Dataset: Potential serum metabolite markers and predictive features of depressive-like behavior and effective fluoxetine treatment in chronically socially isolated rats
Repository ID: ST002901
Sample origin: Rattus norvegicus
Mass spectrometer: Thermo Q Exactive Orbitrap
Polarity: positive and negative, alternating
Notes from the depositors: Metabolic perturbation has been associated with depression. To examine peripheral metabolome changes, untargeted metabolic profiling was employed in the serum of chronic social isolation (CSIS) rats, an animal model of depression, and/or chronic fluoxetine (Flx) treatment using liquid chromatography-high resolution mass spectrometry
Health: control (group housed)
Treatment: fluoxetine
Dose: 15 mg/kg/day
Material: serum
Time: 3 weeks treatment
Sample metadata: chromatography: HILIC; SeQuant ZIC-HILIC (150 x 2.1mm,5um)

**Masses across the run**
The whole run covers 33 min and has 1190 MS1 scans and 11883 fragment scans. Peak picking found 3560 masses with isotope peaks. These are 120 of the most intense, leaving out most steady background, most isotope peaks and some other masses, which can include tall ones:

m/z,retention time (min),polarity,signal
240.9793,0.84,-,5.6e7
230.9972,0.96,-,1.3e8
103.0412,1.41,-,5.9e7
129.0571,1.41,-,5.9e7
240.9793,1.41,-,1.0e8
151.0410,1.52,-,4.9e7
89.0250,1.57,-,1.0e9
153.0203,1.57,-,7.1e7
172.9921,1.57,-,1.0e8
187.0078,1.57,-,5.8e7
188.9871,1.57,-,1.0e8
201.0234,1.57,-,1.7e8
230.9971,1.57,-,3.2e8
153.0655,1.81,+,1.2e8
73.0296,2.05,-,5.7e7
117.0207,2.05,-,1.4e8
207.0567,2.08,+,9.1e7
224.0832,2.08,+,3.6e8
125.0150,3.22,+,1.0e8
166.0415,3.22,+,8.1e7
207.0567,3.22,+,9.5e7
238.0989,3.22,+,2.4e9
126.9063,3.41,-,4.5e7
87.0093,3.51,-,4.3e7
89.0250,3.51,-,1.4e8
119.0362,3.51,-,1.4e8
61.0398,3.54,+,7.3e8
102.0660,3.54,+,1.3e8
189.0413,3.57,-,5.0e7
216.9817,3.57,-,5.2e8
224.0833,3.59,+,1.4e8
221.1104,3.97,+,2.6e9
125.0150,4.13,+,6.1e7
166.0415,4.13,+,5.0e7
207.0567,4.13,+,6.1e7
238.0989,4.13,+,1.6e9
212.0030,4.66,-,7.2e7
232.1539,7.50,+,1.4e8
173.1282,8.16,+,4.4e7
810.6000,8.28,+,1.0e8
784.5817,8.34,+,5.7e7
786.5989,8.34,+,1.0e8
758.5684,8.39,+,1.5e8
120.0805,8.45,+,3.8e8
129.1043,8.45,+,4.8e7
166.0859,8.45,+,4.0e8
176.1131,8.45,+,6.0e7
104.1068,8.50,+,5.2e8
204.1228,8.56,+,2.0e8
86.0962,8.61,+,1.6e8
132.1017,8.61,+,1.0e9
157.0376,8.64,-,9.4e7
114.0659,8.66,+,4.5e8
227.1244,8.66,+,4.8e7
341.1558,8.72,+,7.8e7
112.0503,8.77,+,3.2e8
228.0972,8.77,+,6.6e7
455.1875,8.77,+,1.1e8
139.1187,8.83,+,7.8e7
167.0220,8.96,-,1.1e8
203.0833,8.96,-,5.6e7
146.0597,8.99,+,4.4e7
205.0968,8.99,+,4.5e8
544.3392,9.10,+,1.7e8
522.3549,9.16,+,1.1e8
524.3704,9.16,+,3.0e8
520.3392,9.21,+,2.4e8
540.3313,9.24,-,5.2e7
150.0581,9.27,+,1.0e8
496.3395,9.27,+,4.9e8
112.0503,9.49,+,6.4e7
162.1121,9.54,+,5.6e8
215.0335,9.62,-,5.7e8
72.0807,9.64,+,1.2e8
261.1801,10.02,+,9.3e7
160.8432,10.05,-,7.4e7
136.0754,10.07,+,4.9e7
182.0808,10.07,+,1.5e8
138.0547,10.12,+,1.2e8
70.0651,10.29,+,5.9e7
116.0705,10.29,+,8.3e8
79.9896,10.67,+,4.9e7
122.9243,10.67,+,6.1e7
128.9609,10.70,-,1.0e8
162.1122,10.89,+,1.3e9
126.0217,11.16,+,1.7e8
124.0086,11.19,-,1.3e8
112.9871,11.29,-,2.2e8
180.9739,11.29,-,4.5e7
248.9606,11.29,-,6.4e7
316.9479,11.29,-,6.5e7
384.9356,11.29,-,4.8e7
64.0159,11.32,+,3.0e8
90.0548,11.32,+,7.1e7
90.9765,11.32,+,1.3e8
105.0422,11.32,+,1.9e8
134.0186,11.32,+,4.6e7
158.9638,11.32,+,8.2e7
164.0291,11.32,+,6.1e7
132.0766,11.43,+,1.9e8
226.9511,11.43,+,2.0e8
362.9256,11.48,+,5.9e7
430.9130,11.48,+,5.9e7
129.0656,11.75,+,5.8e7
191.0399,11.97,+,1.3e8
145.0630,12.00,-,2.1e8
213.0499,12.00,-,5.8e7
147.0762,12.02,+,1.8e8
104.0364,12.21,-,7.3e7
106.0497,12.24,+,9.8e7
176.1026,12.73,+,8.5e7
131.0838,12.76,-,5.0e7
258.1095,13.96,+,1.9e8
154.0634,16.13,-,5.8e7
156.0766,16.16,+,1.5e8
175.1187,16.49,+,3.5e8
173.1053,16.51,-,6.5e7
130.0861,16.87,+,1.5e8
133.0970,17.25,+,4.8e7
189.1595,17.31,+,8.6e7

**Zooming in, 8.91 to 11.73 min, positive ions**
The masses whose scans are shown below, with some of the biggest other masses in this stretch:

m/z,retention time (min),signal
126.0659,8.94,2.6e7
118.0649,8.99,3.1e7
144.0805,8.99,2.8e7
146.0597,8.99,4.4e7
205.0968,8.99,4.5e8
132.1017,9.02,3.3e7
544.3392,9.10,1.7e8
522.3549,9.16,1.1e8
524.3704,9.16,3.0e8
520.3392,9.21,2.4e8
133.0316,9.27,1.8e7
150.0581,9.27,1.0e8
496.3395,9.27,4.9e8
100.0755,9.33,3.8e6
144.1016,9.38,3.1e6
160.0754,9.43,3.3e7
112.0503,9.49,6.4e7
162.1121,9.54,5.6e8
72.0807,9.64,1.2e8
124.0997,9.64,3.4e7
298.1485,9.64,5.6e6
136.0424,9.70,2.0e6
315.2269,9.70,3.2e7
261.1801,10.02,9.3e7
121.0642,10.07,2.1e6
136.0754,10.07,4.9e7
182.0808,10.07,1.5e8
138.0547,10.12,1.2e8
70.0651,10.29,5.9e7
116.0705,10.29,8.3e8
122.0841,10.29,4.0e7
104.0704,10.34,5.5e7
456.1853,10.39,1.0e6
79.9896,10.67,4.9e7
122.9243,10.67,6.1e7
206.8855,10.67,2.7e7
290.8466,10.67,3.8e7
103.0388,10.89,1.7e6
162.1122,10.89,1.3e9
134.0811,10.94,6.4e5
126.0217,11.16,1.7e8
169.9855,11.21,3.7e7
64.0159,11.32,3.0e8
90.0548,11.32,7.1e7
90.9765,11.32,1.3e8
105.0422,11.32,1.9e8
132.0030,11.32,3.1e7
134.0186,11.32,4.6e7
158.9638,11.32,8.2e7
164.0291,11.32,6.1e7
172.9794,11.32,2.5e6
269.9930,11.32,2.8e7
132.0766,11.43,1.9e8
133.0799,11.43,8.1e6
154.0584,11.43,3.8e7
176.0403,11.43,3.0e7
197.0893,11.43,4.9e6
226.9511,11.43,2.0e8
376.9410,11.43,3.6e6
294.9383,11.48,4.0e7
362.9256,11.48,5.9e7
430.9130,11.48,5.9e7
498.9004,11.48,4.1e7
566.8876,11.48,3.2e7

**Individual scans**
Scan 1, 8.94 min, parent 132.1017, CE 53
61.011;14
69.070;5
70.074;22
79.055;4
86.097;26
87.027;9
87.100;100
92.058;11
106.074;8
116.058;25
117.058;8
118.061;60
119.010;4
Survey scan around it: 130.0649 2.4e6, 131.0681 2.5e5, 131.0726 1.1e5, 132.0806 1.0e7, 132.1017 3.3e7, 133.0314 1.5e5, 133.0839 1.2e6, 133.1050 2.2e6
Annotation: Likely formula C6H13NO2 ([M+H]+, ion C6H14NO2+). Much of the strong signal is not assigned to this ion.

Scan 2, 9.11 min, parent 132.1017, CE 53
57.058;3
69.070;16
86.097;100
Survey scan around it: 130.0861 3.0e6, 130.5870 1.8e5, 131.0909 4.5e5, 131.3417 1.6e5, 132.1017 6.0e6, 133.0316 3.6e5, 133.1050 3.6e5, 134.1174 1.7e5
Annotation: [M+H]+ of C6H13NO2; a weak lead is Isoleucine, CCC(C)C(N)C(=O)O or something close to it. Class: Carboxylic acids and derivatives.
Possible structures for C6H13NO2 [M+H]+ (probability): Isoleucine, CCC(C)C(N)C(=O)O: 0.26; Leucine, CC(C)CC(N)C(=O)O: 0.09; Norleucine, CCCCC(N)C(=O)O: 0.03; other: 0.62
Assigned peaks: 86.097 C5H12N+ loss of CH2O2; 69.070 C5H9+ loss of CH5NO2

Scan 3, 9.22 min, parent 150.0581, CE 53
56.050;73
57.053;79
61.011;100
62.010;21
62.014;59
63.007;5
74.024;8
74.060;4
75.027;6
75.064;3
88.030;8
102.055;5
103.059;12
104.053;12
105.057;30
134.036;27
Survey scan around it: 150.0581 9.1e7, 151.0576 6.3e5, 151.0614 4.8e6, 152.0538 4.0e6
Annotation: [M+H]+ of C5H11NO2S, probably Methionine, CSCCC(N)C(=O)O. Class: Carboxylic acids and derivatives.
Possible structures for C5H11NO2S [M+H]+ (probability): Methionine, CSCCC(N)C(=O)O: 0.85; other: 0.15
Assigned peaks: 104.053 C4H10NS+ loss of CH2O2; 102.055 C4H8NO2+ loss of CH4S; 75.027 C3H7S+ loss of C2H5NO2; 74.024 C2H4NO2+ loss of C3H8S; 61.011 C2H5S+ loss of C3H7NO2; 56.050 C3H6N+ loss of C2H6O2S

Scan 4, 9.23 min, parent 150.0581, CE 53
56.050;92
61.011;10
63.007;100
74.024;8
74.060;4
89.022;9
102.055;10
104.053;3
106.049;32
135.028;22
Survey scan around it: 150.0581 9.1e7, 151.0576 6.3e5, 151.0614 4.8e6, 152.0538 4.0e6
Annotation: The ion is C5H12NO2S+. Much of the strong signal is not assigned to this ion.

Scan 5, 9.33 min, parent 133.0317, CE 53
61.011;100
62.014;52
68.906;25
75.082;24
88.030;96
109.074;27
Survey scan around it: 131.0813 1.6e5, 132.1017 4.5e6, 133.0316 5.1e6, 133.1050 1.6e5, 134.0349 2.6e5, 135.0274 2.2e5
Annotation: Appears at about the same time as scan 3, and together they fit one molecule, C5H11NO2S, as [M+H]+ there and [M+H-NH3]+ here. That would make the ion C5H9O2S+.

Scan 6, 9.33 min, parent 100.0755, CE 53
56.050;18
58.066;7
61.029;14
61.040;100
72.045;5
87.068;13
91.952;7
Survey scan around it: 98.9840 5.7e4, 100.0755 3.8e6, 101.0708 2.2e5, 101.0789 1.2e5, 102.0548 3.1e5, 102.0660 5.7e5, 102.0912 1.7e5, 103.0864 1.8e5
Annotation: The ion is C5H10NO+. Much of the strong signal is not assigned to this ion.

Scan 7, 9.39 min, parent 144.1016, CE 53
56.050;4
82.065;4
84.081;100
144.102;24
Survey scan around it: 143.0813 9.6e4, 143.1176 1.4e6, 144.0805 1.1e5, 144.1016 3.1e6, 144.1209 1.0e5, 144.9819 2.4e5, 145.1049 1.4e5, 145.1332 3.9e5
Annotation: The ion is C7H14NO2+.
Assigned peaks: 144.102 precursor; 84.081 C5H10N+ loss of C2H4O2

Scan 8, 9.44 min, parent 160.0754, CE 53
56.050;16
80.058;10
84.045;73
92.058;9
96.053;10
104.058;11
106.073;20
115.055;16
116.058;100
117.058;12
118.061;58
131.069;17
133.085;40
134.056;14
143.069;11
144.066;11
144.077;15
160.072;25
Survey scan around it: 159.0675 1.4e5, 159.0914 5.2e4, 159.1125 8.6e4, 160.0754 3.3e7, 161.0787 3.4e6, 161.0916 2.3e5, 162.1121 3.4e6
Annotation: Ion formula probably C10H10NO+. Much of the strong signal is not assigned to this ion.

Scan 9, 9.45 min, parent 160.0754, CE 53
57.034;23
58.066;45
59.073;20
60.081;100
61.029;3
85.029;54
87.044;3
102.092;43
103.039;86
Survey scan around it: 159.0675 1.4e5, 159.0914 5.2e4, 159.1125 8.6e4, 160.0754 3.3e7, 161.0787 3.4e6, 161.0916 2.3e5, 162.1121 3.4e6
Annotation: Ion formula probably C10H10NO+. A better scan would help confirm this.

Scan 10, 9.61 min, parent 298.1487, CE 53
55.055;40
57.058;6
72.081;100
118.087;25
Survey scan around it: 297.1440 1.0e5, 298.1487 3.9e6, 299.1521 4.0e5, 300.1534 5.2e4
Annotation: Formula only (level 4): ion C11H24NO8+; adduct uncertain.
Assigned peaks: 118.087 C5H12NO2+; 72.081 C4H10N+; 55.055 C4H7+

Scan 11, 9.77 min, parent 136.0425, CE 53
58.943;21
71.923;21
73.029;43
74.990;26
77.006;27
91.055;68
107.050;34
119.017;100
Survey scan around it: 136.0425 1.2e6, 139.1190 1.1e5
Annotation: The ion is C4H10NO2S+. Class: Carboxylic acids and derivatives.
Assigned peaks: 119.017 C4H7O2S+ loss of NH3; 77.006 C2H5OS+ loss of C2H5NO; 74.990 C2H3OS+ loss of C2H7NO; 73.029 C3H5O2+ loss of CH5NS

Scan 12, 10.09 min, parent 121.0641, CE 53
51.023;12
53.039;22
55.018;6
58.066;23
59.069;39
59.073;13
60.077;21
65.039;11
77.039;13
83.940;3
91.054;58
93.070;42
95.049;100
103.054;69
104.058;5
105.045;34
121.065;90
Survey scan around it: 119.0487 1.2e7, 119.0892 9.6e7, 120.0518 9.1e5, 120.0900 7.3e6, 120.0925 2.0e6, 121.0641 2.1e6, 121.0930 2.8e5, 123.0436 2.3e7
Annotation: The ion is C8H9O+.
Assigned peaks: 121.065 precursor; 103.054 C8H7+ loss of H2O; 95.049 C6H7O+ loss of C2H2; 93.070 C7H9+ loss of CO; 91.054 C7H7+ loss of CH2O; 77.039 C6H5+ loss of C2H4O; 65.039 C5H5+ loss of C3H4O; 55.018 C3H3O+ loss of C5H6; 53.039 C4H5+ loss of C4H4O; 51.023 C4H3+ loss of C4H6O

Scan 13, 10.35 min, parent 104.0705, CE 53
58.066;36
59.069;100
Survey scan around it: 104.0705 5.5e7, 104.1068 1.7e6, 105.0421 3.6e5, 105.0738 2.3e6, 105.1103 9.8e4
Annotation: Likely formula C4H9NO2 ([M+H]+, ion C4H10NO2+). Much of the strong signal is not assigned to this ion.

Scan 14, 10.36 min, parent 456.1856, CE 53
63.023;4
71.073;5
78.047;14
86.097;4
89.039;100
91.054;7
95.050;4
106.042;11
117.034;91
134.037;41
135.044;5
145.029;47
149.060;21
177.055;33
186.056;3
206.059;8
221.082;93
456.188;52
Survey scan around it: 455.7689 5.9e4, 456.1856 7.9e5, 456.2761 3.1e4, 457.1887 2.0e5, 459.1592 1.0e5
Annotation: The ion is best explained as C21H30NO10+.
Assigned peaks: 456.188 precursor; 221.082 C12H13O4+; 177.055 C10H9O3+; 149.060 C9H9O2+; 145.029 C9H5O2+; 135.044 C8H7O2+; 134.037 C8H6O2+•; 117.034 C8H5O+; 106.042 C7H6O+•; 91.054 C7H7+; 89.039 C7H5+; 78.047 C6H6+•

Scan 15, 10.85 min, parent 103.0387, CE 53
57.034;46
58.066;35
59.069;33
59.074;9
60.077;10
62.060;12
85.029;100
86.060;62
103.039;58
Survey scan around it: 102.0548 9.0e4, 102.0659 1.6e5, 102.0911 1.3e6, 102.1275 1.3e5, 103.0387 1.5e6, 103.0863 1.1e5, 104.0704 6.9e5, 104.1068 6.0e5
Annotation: The ion is C4H7O3+. May be an in-source fragment.
Assigned peaks: 103.039 precursor; 85.029 C4H5O2+ loss of H2O; 57.034 C3H5O+ loss of CH2O2

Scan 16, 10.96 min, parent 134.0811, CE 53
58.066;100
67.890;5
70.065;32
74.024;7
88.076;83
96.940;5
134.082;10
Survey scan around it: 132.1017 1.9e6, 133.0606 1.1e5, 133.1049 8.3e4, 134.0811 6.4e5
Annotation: Likely formula C5H11NO3 ([M+H]+, ion C5H12NO3+). Class: Carboxylic acids and derivatives.
Assigned peaks: 134.082 precursor; 88.076 C4H10NO+ loss of CH2O2; 74.024 C2H4NO2+ loss of C3H8O; 70.065 C4H8N+ loss of CH2O2 + H2O; 58.066 C3H8N+ loss of C2H4O3

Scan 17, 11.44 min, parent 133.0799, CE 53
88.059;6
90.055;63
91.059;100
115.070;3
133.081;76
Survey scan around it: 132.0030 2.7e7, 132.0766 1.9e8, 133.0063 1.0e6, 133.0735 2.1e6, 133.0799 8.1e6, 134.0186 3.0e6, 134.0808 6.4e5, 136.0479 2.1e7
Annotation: The ion is C4H10N3O2+. What was isolated is the M+1 isotope of that ion.

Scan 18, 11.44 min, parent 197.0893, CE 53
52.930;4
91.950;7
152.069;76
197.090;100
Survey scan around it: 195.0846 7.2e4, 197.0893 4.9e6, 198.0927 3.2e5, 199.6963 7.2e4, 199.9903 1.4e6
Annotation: Ion formula probably C7H14N2NaO3+. A better scan would help confirm this.
Possible structures for C7H14N2O3 [M+Na]+ (probability): N-Alpha-Acetyl-Ornithine, CC(=O)NC(CCCN)C(=O)O: 0.09; N-epsilon-Formyl-L-lysine, NC(CCCCNC=O)C(=O)O: 0.04; other: 0.87
Assigned peaks: 197.090 precursor; 152.069 C6H11NNaO2+ loss of CH3NO

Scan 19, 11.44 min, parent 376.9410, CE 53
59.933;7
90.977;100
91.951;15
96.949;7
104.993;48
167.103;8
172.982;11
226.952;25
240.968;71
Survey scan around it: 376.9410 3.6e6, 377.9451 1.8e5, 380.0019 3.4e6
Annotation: Probably not a sample metabolite as such: salt cluster ion, C6H3O6F6Na4+.

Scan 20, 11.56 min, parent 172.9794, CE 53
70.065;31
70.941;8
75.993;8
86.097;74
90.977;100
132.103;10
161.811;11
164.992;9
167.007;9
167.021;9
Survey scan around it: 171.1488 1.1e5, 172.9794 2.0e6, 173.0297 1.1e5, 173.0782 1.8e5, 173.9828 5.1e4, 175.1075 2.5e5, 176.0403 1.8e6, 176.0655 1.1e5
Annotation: Probably not a sample metabolite as such: salt cluster ion, C3H4O4Na3+.

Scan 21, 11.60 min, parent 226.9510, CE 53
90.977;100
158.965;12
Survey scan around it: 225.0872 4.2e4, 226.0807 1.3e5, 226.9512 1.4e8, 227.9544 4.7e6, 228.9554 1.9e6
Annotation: Likely salt cluster ion.

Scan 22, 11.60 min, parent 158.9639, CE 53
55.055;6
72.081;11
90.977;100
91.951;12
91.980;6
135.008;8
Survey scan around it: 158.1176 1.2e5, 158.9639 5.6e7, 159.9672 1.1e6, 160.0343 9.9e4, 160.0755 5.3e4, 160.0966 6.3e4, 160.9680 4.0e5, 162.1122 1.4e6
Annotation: Likely salt cluster ion.

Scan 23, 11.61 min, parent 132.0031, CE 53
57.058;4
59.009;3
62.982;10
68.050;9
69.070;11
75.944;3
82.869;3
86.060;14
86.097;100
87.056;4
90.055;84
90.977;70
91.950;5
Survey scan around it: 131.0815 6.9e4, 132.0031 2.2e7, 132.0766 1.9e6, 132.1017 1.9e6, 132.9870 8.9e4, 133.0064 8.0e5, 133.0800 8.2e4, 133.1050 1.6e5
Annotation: Unassigned.

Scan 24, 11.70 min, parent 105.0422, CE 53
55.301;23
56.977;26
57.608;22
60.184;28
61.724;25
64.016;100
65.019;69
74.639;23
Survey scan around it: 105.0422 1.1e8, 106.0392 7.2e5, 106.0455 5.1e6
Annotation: The ion is C4H6N2Na+. Another ion of the same compound would help confirm this. Much of the strong signal is not assigned to this ion.

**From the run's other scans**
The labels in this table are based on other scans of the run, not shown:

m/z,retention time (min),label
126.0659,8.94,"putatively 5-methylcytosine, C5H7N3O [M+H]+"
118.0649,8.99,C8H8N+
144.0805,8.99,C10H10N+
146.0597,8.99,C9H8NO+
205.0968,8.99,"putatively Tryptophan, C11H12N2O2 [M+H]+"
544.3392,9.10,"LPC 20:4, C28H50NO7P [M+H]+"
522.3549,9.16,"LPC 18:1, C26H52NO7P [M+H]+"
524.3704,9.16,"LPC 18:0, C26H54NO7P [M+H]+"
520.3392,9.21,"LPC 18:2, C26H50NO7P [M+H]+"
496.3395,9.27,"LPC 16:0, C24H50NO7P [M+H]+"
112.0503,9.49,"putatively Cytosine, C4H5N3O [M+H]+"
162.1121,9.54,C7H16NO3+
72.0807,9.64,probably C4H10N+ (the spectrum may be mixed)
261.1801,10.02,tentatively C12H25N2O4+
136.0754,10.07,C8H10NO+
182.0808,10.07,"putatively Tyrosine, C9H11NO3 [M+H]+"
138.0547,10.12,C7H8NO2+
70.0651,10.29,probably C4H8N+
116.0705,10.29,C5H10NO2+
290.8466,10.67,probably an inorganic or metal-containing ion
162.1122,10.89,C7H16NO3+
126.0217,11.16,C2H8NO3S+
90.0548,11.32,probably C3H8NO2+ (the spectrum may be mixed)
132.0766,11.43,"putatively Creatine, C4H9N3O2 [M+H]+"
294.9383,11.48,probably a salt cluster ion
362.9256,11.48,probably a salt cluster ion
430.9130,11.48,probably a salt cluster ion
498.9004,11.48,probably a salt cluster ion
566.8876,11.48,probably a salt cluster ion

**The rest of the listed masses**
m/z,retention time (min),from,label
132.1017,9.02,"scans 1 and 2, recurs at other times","tentatively Isoleucine or an isomer, C6H13NO2 [M+H]+ (perhaps background, or a peak's tail)"
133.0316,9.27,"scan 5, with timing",probably [M+H-NH3]+ of the molecule that gives 150.0581 (likely Methionine)
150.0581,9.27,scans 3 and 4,"likely Methionine, C5H11NO2S [M+H]+"
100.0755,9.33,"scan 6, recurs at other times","probably C5H10NO+ (the spectrum may be mixed) (perhaps background, or a peak's tail)"
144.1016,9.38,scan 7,C7H14NO2+
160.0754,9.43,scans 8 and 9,tentatively C10H10NO+ (the spectrum may be mixed)
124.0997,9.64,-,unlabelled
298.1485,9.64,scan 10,C11H24NO8+
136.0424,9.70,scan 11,C4H10NO2S+
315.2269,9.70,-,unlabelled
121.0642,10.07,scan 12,C8H9O+
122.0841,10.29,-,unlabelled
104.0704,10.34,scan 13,probably C4H9NO2 [M+H]+ (the spectrum may be mixed)
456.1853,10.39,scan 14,C21H30NO10+
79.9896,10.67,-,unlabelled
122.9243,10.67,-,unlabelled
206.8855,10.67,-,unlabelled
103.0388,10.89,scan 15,C4H7O3+
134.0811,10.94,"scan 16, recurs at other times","probably C5H11NO3 [M+H]+ (perhaps background, or a peak's tail)"
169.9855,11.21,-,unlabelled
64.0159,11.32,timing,probably an in-source fragment of the molecule that gives 105.0422 (C4H6N2Na+)
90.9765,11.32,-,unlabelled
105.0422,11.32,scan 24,probably C4H6N2Na+ (the spectrum may be mixed)
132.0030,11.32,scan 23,unlabelled
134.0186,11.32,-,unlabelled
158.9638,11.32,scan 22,probably a salt cluster ion
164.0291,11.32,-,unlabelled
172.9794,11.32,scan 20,probably a salt cluster ion
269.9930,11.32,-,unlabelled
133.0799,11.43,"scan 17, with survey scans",probably an isotope peak of 132.0766
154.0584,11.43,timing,probably [M+Na]+ of the molecule that gives 132.0766 (putatively Creatine)
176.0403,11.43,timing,probably [M+2Na-H]+ of the molecule that gives 132.0766 (putatively Creatine)
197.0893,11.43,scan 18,tentatively C7H14N2NaO3+
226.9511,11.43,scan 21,probably a salt cluster ion
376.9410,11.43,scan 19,probably a salt cluster ion

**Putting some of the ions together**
- At 9.27 min, 2 masses probably come from one molecule, likely Methionine (C5H11NO2S): 150.0581 [M+H]+ and 133.0316 [M+H-NH3]+.
- At 11.43 min, 3 masses probably come from one molecule, putatively Creatine (C4H9N3O2): 132.0766 [M+H]+, 154.0584 [M+Na]+ and 176.0403 [M+2Na-H]+.